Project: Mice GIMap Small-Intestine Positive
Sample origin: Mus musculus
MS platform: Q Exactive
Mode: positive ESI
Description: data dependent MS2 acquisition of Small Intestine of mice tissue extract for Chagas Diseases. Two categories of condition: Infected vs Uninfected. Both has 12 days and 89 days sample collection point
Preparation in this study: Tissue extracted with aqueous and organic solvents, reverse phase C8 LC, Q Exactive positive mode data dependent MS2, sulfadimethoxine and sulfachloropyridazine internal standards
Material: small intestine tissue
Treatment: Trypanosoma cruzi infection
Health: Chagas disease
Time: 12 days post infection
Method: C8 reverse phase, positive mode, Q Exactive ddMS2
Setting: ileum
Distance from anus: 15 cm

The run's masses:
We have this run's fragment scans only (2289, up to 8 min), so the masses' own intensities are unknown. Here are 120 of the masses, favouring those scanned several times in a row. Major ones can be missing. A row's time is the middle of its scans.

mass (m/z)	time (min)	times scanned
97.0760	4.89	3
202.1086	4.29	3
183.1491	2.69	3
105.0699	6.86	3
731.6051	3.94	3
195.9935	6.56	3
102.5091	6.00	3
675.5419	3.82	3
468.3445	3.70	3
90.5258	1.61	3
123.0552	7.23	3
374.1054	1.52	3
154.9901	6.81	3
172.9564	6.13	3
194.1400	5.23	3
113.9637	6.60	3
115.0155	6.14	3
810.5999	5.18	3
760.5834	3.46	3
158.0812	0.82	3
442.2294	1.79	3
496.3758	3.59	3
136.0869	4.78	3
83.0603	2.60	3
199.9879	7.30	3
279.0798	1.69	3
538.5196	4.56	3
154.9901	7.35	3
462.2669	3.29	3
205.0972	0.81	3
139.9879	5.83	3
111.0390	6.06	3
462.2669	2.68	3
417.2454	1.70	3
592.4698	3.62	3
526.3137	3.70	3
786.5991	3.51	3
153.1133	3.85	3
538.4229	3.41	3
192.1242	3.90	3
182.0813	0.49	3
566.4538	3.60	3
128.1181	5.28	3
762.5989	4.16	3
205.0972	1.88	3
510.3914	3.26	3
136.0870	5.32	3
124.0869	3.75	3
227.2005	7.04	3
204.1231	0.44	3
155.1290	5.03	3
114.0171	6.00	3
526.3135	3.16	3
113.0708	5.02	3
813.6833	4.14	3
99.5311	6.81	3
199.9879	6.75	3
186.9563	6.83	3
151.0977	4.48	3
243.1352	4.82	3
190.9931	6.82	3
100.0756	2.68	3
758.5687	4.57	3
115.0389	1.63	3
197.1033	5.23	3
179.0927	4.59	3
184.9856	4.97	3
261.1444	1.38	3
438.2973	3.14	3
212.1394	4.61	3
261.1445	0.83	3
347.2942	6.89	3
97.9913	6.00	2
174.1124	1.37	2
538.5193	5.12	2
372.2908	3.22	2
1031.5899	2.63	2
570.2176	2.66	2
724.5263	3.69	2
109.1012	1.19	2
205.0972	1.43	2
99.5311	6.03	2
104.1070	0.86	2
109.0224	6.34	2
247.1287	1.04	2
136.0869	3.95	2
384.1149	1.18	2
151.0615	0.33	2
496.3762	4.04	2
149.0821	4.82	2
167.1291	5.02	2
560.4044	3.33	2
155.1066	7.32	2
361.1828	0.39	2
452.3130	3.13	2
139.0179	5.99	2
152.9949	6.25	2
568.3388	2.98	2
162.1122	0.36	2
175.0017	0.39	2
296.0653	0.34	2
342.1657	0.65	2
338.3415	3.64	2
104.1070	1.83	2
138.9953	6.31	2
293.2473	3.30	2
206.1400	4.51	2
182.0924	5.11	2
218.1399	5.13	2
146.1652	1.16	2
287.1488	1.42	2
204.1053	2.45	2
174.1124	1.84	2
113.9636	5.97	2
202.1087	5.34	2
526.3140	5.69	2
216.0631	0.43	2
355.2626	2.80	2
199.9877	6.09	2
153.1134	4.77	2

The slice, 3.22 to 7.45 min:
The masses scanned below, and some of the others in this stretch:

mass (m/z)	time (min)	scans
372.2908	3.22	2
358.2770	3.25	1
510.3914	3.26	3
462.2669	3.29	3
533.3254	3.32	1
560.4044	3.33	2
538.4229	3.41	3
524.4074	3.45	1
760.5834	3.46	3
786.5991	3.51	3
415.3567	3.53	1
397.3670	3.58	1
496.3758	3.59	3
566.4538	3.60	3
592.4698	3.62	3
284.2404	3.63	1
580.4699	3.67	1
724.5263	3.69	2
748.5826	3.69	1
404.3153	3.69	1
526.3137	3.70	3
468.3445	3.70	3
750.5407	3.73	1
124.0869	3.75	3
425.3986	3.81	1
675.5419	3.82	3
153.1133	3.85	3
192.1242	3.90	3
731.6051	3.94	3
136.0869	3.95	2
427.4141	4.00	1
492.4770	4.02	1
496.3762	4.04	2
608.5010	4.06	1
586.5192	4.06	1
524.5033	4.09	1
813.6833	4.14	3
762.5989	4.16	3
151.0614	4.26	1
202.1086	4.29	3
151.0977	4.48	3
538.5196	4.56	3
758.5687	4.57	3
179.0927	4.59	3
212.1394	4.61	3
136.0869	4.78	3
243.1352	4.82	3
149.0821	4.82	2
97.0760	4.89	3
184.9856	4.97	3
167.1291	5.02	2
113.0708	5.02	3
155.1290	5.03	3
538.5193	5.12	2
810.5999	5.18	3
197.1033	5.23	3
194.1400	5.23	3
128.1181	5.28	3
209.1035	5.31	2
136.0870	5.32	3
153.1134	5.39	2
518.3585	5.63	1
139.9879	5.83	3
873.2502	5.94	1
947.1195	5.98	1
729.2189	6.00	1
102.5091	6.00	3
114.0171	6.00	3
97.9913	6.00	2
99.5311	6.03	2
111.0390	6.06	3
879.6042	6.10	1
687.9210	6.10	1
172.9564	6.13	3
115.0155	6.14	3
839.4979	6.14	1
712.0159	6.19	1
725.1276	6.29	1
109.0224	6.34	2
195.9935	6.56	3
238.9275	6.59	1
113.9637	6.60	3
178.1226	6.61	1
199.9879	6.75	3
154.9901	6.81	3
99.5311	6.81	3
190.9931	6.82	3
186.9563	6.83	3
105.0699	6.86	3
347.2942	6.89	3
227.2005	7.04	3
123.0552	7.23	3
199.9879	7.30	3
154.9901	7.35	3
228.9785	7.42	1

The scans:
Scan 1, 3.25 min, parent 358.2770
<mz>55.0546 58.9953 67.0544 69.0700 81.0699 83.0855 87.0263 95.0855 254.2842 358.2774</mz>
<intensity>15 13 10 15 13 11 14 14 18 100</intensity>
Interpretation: Likely formula C20H39NO2S ([M+H]+, ion C20H40NO2S+). Confidence 0.93. Class: Carboxylic acids and derivatives.
Structure candidates for C20H39NO2S [M+H]+, most likely first:
CCCCCCCCCCCCCCCCC1NC(C(=O)O)CS1 (in silico): 0.23
other: 0.77

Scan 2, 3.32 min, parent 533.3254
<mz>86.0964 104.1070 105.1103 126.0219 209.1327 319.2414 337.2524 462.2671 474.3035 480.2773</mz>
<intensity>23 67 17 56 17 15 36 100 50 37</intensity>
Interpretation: C26H45NO7S, [M+NH4]+: Taurocholic acid or an isomer (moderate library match). CC(CCC(=O)NCCS(=O)(=O)O)C1CCC2C3C(O)CC4CC(O)CCC4(C)C3CC(O)C12C. Belongs to Lipids and lipid-like molecules / Steroids and steroid derivatives.

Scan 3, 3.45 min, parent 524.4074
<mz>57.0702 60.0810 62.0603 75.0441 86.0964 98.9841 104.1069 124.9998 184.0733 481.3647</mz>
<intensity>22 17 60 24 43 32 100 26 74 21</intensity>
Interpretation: Composition C27H59NO6P+; not identified further. Confidence 0.97. Class: Glycerophospholipids.

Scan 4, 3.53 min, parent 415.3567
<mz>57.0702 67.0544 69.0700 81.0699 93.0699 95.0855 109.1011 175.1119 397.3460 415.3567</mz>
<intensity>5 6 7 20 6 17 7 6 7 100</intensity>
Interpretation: Level 3: related to the [M+H-H2O]+ ion of cholestan-6-oxo-3,5-diol (LMST01010126), CC(C)CCCC(C)C1CCC2C3CC(=O)C4(O)CC(O)CCC4(C)C3CCC12C, with +CH2 (+14.0157 Da). That gives C28H47O2+. Suggests one more CH2 (methylated form or homolog). The scaffold is a hypothesis.

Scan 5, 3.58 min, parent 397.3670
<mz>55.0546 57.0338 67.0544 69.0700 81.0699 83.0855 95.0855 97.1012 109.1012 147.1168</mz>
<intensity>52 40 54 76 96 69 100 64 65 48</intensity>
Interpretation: Composition C25H49O3+; not identified further. Confidence 1.00.

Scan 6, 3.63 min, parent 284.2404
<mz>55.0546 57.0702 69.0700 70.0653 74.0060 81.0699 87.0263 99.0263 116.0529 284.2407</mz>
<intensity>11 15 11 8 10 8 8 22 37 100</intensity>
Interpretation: Level 4: C17H33NS | [M+H]+.

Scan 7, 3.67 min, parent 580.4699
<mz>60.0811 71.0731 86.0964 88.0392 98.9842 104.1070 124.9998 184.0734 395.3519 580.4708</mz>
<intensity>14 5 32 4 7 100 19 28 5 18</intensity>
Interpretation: Likely formula C31H66NO6P ([M+H]+, ion C31H67NO6P+). Confidence 0.96. Class: Glycerophospholipids.

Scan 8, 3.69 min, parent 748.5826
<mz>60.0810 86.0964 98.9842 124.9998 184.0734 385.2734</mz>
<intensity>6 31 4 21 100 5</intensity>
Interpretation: Level 3: PC 33:0 | C41H82NO8P | [M+H]+. Only the total of carbons and double bonds is known.

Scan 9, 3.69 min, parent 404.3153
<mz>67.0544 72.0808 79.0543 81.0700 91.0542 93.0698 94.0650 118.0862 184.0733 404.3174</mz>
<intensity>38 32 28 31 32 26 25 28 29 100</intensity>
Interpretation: The ion is best explained as C25H42NO3+.

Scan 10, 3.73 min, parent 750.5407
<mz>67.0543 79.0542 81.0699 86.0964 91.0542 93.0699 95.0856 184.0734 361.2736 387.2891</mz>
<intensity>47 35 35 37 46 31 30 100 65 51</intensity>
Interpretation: Ion formula probably C43H77NO7P+. Confidence 0.76. Class: Glycerophospholipids.

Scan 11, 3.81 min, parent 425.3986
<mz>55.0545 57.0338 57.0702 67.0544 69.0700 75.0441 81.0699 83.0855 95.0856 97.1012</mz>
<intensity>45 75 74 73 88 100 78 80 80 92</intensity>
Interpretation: Likely formula C27H52O3 ([M+H]+, ion C27H53O3+). Confidence 0.77.

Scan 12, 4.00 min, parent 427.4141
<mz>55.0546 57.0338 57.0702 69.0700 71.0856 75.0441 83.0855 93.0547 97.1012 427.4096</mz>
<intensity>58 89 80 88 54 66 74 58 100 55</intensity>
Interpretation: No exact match. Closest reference: MG 24:1 ([M+H]+ 441.3938), shifted by -13.9793 (+H2 -O). Likely C27H54O3, observed as [M+H]+. The formula is firmer than the structure.

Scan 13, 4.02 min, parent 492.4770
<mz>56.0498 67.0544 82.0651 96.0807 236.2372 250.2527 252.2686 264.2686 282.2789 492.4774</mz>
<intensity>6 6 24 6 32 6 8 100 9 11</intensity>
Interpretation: Lipid: Cer 32:1;O2 (C32H63NO3, [M+H-H2O]+).

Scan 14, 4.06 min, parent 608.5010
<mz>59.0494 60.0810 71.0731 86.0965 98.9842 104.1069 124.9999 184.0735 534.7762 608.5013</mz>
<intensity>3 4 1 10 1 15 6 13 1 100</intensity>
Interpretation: Low-mass fragments fit 104.1069 C5H14NO+, 86.0965 C5H12N+, 60.0810 C3H10N+, 59.0494 C3H7O+. Candidate ion formulas, none certain: C33H71NO6P+, score 0.71. The first would be C33H70NO6P as [M+H]+.

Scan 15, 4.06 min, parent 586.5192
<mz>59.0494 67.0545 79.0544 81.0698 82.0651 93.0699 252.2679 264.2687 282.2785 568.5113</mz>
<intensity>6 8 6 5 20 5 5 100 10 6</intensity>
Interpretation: A weak lead: Cer 38:5;O2, C38H67NO3, [M+H]+. Confidence 0.53.

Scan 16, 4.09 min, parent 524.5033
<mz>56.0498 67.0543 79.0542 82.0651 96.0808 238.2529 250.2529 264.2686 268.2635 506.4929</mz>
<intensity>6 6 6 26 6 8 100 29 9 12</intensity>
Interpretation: Likely formula C33H65NO3 ([M+H]+, ion C33H66NO3+). Confidence 0.95.

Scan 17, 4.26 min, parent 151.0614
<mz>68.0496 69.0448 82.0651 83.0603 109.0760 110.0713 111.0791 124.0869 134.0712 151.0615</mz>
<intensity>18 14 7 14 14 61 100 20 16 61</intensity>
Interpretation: Ion formula probably C6H7N4O+. Some main peaks are unassigned, so the spectrum may be mixed.

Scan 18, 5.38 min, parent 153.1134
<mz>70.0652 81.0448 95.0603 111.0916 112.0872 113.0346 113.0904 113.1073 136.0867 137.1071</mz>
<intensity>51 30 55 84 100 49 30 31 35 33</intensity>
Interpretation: Composition C7H13N4+; not identified further. Confidence 0.96.

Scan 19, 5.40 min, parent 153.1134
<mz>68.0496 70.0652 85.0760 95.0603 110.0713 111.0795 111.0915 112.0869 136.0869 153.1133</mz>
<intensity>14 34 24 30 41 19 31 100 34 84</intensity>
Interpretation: Composition C7H13N4+; not identified further. Confidence 0.99.

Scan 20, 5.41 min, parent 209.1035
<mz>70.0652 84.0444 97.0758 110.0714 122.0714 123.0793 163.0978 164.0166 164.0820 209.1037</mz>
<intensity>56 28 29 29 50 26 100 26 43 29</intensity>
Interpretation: Composition C9H13N4O2+; not identified further. Confidence 0.99. Class: Carboxylic acids and derivatives.
Structure candidates for C9H14N4O3 [M+H-H2O]+, most likely first:
Carnosine, NCCC(=O)NC(Cc1cnc[nH]1)C(=O)O: 0.22
other: 0.78

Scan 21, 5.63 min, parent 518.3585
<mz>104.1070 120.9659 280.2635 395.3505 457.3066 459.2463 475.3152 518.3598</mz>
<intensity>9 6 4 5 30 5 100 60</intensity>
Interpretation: Likely the lipid LPE O-20:0 (C25H54NO6P, [M+Na]+). Confidence 0.88.

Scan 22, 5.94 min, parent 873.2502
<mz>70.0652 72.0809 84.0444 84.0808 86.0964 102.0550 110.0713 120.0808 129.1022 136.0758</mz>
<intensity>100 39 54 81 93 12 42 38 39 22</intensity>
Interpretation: Low-mass fragments fit 110.0713 C5H8N3+, 86.0964 C5H12N+, 84.0808 C5H10N+, 84.0444 C4H6NO+, 70.0652 C4H8N+.

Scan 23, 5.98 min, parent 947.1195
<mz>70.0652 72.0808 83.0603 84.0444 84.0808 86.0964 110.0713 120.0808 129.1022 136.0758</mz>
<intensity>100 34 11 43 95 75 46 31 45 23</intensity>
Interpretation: Low-mass fragments fit 129.1022 C6H13N2O+, 110.0713 C5H8N3+, 86.0964 C5H12N+, 84.0808 C5H10N+, 70.0652 C4H8N+.

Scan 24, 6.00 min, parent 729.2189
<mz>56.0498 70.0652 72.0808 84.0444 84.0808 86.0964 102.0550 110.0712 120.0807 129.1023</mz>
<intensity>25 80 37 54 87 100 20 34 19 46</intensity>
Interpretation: Low-mass fragments fit 129.1023 C6H13N2O+, 86.0964 C5H12N+, 84.0808 C5H10N+, 84.0444 C4H6NO+, 70.0652 C4H8N+.

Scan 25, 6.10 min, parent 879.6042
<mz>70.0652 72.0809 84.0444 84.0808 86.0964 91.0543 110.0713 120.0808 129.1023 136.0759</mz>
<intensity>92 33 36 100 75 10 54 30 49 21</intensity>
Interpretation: Low-mass fragments fit 129.1023 C6H13N2O+, 110.0713 C5H8N3+, 86.0964 C5H12N+, 84.0808 C5H10N+, 70.0652 C4H8N+.

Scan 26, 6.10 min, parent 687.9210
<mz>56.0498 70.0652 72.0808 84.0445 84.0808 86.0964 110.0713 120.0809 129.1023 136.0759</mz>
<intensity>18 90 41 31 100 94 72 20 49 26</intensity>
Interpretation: Low-mass fragments fit 129.1023 C6H13N2O+, 110.0713 C5H8N3+, 86.0964 C5H12N+, 84.0808 C5H10N+, 70.0652 C4H8N+.

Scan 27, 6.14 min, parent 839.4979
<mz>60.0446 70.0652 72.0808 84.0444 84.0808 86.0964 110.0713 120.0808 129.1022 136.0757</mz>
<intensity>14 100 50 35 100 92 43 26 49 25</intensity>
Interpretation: Low-mass fragments fit 129.1022 C6H13N2O+, 86.0964 C5H12N+, 84.0808 C5H10N+, 72.0808 C4H10N+, 70.0652 C4H8N+.

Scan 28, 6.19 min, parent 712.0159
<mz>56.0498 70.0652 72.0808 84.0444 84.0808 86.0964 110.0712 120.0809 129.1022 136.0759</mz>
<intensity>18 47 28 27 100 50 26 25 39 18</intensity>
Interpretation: Low-mass fragments fit 129.1022 C6H13N2O+, 86.0964 C5H12N+, 84.0808 C5H10N+, 72.0808 C4H10N+, 70.0652 C4H8N+.

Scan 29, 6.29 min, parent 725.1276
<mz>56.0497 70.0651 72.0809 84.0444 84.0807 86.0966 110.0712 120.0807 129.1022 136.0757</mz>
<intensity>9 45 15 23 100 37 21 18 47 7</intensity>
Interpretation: Low-mass fragments fit 129.1022 C6H13N2O+, 86.0966 C5H12N+, 84.0807 C5H10N+, 84.0444 C4H6NO+, 70.0651 C4H8N+.

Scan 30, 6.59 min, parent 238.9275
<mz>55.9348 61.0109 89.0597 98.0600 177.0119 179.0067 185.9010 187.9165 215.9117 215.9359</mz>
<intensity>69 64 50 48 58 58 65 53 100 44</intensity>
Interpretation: No confident match or formula.

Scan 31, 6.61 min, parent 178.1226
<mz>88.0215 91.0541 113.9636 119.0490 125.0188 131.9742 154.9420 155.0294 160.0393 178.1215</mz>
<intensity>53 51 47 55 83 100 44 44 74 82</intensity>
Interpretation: Mass differences fit C3H9N to 119.0490. Likely formula C11H15NO ([M+H]+, ion C11H16NO+). Some main peaks are unassigned, so the spectrum may be mixed.

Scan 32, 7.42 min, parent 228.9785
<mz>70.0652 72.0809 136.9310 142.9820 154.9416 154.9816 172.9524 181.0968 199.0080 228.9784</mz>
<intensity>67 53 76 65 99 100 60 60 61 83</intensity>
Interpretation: No annotation.

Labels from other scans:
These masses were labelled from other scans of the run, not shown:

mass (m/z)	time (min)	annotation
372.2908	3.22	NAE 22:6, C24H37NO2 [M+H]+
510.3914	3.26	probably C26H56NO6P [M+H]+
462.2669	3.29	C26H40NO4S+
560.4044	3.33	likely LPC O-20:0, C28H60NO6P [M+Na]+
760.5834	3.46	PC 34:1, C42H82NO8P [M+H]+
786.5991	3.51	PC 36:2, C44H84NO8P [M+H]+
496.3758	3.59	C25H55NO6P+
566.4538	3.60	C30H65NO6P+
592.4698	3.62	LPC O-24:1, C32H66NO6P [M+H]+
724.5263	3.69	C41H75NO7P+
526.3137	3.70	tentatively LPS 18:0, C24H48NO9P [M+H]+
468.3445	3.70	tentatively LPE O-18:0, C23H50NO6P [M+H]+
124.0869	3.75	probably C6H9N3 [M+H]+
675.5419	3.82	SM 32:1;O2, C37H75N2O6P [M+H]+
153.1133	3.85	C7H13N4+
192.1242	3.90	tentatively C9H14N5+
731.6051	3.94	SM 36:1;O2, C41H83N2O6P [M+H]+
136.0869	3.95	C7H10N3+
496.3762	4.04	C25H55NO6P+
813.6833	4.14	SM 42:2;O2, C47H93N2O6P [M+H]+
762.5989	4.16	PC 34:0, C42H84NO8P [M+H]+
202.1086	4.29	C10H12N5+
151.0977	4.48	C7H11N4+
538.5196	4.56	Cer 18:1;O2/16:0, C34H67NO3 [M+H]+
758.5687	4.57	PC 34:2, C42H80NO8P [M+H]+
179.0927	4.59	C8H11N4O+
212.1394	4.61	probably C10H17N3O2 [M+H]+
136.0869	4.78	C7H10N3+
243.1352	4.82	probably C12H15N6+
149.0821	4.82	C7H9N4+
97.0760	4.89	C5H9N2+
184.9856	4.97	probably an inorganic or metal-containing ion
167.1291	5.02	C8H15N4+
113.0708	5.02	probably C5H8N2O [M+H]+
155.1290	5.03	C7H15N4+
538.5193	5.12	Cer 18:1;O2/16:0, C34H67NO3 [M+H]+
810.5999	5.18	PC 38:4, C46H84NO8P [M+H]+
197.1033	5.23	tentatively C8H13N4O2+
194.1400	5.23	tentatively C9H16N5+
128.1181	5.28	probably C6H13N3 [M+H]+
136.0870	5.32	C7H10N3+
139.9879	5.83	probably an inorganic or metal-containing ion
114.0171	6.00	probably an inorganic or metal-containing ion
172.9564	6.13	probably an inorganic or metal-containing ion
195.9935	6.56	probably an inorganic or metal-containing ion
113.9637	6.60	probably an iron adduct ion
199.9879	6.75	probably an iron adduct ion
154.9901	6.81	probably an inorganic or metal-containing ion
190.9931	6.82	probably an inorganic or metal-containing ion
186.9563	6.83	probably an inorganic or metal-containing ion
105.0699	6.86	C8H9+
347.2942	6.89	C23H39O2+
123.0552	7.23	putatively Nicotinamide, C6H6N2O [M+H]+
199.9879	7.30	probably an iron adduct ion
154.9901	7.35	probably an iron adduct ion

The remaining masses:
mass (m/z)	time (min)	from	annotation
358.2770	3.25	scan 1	probably C20H39NO2S [M+H]+
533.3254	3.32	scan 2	tentatively Taurocholic acid or an isomer, C26H45NO7S [M+NH4]+
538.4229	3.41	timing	probably [M+H]+ of the molecule that gives 560.4044 (likely LPC O-20:0)
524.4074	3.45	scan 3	C27H59NO6P+
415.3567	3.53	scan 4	C28H47O2+
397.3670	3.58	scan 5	C25H49O3+
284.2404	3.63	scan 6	probably C17H33NS [M+H]+
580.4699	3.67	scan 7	probably C31H66NO6P [M+H]+
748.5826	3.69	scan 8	PC 33:0, C41H82NO8P [M+H]+
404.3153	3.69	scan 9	C25H42NO3+
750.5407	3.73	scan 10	tentatively C43H77NO7P+
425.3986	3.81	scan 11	probably C27H52O3 [M+H]+
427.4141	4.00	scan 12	probably C27H54O3 [M+H]+
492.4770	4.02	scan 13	Cer 32:1;O2, C32H63NO3 [M+H-H2O]+
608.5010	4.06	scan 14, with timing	probably [M+Na]+ of the molecule that gives 586.5192 (tentatively Cer 38:5;O2)
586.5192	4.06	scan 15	tentatively Cer 38:5;O2, C38H67NO3 [M+H]+
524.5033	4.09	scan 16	probably C33H65NO3 [M+H]+
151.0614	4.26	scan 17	tentatively C6H7N4O+ (the spectrum may be mixed)
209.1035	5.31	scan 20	C9H13N4O2+
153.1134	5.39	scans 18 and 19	C7H13N4+
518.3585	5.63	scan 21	likely LPE O-20:0, C25H54NO6P [M+Na]+
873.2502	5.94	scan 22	unlabelled
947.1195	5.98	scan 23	unlabelled
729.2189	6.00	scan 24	unlabelled
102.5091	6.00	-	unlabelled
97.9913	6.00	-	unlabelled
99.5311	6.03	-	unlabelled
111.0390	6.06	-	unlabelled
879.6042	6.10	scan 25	unlabelled
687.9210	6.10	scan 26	unlabelled
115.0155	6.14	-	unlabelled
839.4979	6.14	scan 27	unlabelled
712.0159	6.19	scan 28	unlabelled
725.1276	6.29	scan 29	unlabelled
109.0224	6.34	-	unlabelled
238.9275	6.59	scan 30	unlabelled
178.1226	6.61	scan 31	probably C11H15NO [M+H]+ (the spectrum may be mixed)
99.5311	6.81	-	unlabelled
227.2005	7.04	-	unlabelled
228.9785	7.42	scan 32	unlabelled

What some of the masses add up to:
- At 3.33 min, 2 masses probably come from one molecule, likely LPC O-20:0 (C28H60NO6P): 560.4044 [M+Na]+ and 538.4229 [M+H]+.
- At 4.06 min, 2 masses probably come from one molecule, tentatively Cer 38:5;O2 (C38H67NO3): 586.5192 [M+H]+ and 608.5010 [M+Na]+.